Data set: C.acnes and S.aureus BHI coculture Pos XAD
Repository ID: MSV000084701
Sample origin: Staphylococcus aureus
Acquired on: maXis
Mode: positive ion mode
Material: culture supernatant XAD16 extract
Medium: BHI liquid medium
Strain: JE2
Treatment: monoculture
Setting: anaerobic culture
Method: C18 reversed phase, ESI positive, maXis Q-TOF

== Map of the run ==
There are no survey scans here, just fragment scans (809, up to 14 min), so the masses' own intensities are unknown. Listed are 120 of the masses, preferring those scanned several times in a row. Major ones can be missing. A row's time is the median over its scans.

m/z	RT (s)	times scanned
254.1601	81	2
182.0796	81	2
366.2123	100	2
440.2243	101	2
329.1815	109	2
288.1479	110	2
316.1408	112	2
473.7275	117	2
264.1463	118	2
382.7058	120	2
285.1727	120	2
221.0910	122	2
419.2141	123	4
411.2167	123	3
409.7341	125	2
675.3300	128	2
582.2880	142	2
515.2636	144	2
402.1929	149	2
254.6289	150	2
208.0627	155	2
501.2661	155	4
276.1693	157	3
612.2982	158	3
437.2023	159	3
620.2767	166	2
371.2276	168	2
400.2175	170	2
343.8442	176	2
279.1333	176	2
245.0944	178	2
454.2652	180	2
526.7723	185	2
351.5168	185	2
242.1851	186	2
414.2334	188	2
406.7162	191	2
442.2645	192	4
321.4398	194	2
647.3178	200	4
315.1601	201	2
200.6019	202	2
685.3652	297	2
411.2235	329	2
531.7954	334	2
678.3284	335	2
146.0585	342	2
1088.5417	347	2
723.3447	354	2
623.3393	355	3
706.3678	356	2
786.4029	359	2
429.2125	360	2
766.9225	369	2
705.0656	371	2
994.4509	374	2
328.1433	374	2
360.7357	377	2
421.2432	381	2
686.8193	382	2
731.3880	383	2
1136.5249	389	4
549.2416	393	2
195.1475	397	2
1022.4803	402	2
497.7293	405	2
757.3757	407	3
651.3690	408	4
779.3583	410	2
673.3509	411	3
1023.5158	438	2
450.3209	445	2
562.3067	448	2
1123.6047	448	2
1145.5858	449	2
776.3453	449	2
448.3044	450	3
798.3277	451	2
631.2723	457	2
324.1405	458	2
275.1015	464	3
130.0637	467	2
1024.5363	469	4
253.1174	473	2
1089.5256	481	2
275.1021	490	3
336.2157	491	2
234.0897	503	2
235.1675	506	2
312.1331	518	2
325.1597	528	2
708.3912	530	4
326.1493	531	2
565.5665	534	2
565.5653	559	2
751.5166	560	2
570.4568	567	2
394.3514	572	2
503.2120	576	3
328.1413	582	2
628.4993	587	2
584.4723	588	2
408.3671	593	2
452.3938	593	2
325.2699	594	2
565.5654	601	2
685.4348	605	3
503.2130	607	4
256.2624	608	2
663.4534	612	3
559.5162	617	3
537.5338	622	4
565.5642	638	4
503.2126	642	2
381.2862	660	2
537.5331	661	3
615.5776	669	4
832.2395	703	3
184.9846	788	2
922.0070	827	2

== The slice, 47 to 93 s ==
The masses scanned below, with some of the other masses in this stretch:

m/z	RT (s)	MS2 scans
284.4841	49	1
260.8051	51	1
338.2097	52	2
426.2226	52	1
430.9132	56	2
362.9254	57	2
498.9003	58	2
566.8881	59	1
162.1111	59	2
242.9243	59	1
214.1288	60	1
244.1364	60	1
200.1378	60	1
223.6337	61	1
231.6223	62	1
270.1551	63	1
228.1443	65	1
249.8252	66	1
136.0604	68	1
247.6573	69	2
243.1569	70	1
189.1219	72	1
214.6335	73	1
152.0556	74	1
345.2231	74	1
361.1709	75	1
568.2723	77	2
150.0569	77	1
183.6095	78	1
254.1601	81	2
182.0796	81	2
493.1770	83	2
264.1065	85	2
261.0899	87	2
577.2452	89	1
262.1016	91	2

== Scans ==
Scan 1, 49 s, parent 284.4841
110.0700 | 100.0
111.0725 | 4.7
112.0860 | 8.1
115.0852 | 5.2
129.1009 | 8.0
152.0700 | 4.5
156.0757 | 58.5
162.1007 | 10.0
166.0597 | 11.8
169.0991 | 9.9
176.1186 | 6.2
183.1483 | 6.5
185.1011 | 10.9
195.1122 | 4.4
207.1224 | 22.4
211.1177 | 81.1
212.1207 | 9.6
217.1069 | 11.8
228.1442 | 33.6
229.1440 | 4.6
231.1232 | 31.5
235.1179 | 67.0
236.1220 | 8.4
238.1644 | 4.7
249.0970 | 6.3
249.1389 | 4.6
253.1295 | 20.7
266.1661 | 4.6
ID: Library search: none. Formula: undetermined.

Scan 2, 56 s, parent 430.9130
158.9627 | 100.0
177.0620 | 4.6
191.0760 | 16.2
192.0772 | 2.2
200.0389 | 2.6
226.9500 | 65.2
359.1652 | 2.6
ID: Likely salt cluster ion.

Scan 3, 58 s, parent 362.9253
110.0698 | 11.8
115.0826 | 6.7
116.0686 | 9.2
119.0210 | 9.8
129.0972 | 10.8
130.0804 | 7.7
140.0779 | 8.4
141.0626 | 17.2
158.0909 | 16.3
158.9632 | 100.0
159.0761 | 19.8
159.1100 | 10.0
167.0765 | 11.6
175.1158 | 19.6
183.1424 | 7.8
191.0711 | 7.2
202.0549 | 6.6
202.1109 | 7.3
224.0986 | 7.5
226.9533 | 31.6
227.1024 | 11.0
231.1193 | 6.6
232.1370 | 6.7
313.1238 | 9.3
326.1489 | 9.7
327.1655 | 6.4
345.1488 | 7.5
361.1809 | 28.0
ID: Likely salt cluster ion. This scan alone may not settle the call.

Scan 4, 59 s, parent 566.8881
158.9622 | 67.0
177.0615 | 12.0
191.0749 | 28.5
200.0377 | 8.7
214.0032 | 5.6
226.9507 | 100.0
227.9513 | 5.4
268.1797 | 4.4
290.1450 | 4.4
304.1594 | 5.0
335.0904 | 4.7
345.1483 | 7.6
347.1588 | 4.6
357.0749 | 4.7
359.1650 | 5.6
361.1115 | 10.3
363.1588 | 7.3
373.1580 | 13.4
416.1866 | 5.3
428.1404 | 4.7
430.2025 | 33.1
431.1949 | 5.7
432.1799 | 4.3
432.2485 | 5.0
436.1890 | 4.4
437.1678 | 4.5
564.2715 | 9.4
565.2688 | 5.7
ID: Likely salt cluster ion. This scan alone may not settle the call.

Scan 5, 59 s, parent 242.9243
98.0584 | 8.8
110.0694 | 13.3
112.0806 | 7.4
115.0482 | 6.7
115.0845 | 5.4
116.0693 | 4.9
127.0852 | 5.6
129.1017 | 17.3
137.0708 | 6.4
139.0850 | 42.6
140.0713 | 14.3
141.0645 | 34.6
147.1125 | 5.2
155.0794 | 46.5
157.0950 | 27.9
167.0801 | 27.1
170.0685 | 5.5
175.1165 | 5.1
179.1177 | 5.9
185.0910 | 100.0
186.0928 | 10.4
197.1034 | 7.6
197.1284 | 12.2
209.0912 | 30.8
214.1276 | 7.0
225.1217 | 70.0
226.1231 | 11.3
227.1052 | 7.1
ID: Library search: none. Formula: undetermined.

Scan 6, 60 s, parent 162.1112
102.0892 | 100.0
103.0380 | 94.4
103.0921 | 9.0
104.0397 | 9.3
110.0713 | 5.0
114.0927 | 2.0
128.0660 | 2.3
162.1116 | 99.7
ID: Ion formula probably C7H16NO3+. This scan alone may not settle the call.

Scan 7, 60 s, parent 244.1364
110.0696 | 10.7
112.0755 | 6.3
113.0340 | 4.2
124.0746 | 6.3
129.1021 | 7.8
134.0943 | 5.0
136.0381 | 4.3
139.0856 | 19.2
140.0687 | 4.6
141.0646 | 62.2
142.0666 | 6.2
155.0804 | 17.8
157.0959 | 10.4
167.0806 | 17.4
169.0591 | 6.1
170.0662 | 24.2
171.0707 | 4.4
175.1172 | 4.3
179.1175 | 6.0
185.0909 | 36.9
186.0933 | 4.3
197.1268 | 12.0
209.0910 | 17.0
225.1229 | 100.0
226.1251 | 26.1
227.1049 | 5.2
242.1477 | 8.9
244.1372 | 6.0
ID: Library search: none. Formula: undetermined. Low-mass fragments fit 112.0755 C6H10NO+.

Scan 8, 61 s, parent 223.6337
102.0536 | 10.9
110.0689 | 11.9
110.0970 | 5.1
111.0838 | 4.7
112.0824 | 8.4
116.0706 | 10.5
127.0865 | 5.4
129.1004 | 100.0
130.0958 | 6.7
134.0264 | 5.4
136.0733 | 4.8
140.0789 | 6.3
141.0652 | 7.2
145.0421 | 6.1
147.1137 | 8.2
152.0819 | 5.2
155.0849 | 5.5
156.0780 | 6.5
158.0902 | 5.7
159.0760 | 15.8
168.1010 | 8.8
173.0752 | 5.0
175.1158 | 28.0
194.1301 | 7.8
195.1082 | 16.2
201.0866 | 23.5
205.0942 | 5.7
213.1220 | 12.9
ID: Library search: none. Formula: undetermined.

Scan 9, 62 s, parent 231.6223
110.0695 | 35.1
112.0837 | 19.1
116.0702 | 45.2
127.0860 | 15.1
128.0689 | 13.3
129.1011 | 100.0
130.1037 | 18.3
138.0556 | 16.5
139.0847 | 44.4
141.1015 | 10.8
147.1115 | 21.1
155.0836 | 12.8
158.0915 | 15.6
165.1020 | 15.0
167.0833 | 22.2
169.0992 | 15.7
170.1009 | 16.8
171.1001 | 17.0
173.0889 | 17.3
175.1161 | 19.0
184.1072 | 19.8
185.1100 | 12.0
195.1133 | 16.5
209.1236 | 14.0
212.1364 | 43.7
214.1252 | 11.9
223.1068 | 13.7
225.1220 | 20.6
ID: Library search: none. Formula: undetermined.

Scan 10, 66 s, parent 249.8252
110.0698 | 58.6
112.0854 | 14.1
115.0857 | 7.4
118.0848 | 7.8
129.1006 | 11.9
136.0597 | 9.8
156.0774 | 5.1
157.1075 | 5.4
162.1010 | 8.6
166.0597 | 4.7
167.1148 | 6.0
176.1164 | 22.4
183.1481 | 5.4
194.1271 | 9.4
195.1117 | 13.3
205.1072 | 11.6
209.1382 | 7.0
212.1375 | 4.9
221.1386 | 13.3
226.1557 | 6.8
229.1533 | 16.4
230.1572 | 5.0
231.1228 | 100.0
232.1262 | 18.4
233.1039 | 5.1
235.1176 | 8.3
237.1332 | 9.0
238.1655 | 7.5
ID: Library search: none. Formula: undetermined.

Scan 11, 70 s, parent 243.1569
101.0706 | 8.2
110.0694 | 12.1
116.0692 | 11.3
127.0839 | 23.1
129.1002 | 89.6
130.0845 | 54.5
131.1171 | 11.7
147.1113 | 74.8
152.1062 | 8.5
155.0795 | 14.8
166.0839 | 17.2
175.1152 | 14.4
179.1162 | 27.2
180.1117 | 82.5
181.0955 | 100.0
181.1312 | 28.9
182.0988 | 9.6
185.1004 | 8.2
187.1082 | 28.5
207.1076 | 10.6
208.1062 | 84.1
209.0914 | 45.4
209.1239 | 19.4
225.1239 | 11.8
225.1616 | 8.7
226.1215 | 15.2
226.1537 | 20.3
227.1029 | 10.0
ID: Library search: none. Formula: undetermined.

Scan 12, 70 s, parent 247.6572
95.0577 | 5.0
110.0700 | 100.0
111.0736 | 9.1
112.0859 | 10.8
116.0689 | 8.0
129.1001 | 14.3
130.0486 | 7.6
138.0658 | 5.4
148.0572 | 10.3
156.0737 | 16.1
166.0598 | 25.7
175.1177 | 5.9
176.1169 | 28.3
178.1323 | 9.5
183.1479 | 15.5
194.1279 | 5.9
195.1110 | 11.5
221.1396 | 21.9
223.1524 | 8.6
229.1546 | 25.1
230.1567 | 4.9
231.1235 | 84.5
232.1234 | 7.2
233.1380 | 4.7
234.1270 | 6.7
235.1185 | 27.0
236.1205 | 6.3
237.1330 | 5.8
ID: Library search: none. Formula: undetermined.

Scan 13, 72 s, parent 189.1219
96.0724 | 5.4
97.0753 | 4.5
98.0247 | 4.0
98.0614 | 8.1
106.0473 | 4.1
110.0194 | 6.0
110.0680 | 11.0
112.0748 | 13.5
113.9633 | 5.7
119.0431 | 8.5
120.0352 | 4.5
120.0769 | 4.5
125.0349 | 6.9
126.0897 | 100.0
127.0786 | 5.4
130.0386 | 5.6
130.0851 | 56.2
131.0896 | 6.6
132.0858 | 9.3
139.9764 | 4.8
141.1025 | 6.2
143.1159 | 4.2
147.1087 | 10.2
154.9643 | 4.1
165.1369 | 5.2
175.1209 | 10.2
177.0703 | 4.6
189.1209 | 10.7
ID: Ion formula probably C8H17N2O3+.
Chance of each structure for C8H16N2O3 [M+H]+:
- N-alpha-acetyllysine, CC(=O)NC(CCCCN)C(=O)O: 10%
- none of these: 90%

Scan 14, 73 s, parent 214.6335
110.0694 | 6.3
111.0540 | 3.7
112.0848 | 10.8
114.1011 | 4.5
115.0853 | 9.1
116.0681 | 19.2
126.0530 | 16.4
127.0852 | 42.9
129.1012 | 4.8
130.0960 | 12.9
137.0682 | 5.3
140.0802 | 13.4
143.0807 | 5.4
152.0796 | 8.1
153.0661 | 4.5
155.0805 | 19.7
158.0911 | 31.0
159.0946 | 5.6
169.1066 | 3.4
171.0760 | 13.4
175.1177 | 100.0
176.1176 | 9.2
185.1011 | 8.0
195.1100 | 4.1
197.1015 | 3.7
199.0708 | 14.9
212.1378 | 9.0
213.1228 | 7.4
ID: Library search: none. Formula: undetermined.

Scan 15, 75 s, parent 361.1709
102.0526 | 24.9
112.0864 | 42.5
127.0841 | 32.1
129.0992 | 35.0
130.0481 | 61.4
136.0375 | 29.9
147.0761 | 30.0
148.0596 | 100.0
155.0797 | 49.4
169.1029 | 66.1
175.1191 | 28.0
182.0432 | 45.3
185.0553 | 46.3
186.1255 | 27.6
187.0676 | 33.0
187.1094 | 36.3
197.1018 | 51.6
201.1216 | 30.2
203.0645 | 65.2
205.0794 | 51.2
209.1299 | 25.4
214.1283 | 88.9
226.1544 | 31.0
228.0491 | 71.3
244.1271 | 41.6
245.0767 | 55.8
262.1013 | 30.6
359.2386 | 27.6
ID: Ion C14H25N4O7+, likely [M+H]+ of C14H24N4O7; structure open.
Chance of each structure for C14H24N4O7 [M+H]+:
- Val-Asn-Glu, CC(C)C(N)C(=O)NC(CC(N)=O)C(=O)NC(CCC(=O)O)C(=O)O: 51%
- Val-Asp-Gln, CC(C)C(N)C(=O)NC(CC(=O)O)C(=O)NC(CCC(N)=O)C(=O)O: 6%
- none of these: 43%

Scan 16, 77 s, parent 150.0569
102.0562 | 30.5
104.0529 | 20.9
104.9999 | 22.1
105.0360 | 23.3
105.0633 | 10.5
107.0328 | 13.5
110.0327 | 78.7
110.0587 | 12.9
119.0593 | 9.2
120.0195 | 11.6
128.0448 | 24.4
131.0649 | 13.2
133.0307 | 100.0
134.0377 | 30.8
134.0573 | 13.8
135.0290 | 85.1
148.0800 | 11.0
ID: [M+H]+ of C5H11NO2S, probably Methionine, CSCCC(N)C(=O)O. Some main peaks are unassigned, so the spectrum may be mixed.

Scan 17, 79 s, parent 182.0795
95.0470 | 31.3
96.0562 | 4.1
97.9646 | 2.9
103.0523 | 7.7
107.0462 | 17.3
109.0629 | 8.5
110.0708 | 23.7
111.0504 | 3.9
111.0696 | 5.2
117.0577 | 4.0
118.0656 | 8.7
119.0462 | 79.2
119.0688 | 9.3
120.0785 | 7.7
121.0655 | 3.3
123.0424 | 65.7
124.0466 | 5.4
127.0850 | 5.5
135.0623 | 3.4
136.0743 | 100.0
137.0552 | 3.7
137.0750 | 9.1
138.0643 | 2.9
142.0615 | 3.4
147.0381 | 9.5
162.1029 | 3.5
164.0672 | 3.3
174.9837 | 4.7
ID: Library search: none. Formula: undetermined. Losses from the precursor: CH2O2 to 136.0743, C2H5NO2 to 107.0462.

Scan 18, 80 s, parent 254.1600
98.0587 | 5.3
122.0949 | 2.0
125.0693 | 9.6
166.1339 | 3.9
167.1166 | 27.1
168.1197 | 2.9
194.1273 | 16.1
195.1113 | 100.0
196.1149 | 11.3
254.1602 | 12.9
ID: Tentatively Verpacamide A, NC(N)=NCCCC1NC(=O)C2CCCN2C1=O or a related isomer (C11H19N5O2, [M+H]+). Class: Carboxylic acids and derivatives.

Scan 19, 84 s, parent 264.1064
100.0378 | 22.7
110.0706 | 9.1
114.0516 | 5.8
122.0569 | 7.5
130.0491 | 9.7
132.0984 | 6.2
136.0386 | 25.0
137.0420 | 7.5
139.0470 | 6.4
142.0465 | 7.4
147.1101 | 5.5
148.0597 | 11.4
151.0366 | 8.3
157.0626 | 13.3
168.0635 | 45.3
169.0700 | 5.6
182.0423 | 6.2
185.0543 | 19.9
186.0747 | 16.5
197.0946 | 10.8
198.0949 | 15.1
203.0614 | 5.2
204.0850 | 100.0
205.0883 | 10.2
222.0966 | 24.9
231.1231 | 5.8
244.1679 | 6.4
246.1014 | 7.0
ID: Ion formula probably C10H18NO7+.

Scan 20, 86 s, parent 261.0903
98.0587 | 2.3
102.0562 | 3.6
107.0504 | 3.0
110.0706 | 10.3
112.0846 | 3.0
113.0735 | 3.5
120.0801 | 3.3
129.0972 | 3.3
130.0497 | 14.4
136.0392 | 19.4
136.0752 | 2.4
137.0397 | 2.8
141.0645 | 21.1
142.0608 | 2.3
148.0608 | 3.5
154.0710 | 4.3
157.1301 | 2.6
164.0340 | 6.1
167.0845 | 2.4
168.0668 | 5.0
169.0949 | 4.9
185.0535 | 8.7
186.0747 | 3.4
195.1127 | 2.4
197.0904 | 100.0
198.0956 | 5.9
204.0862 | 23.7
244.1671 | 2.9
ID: Ion formula probably C10H17N2O4S+.

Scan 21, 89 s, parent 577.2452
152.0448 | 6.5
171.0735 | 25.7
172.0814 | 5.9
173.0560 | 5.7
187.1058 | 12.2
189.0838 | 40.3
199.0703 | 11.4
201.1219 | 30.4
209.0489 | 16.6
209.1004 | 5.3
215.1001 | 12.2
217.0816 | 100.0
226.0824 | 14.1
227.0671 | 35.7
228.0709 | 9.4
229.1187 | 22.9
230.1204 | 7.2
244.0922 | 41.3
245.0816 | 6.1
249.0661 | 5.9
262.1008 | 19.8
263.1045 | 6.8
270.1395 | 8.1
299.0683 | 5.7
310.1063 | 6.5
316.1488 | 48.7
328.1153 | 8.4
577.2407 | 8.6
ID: Ion C22H37N6O12+, likely [M+H]+ of C22H36N6O12; structure open. Class: Carboxylic acids and derivatives.

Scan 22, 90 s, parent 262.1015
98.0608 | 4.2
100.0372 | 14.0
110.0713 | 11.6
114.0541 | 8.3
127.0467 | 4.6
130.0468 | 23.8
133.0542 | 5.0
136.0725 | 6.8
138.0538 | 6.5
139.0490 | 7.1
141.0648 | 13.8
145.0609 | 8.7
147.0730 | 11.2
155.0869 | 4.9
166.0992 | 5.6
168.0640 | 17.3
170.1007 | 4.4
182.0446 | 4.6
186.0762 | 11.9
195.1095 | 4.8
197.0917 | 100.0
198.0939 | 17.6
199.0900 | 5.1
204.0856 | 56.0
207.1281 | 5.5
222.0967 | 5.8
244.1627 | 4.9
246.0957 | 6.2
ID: Ion formula probably C9H16N3O6+. This scan alone may not settle the call.

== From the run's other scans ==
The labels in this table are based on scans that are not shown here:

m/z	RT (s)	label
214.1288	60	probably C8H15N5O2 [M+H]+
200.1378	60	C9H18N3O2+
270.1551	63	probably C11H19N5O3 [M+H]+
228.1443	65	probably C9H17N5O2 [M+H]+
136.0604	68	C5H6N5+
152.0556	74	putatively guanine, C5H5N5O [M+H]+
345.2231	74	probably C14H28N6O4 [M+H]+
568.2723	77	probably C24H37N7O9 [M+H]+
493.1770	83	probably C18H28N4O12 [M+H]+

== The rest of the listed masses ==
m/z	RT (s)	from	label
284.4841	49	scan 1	no label
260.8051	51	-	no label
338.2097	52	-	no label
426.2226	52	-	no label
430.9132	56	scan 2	probably a salt cluster ion
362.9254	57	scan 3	probably a salt cluster ion
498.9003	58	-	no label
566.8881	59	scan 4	probably a salt cluster ion
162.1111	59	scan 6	tentatively C7H16NO3+
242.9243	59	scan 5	no label
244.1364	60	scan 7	no label
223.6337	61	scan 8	no label
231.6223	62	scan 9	no label
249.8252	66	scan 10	no label
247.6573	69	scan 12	no label
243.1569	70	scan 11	no label
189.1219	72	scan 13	tentatively C8H17N2O3+
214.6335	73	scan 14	no label
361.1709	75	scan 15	probably C14H24N4O7 [M+H]+
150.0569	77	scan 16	likely Methionine, C5H11NO2S [M+H]+ (the spectrum may be mixed)
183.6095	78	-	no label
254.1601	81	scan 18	tentatively Verpacamide A or an isomer, C11H19N5O2 [M+H]+
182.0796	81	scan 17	no label
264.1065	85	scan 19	tentatively C10H18NO7+
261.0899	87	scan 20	tentatively C10H17N2O4S+
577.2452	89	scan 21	probably C22H36N6O12 [M+H]+
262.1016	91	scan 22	tentatively C9H16N3O6+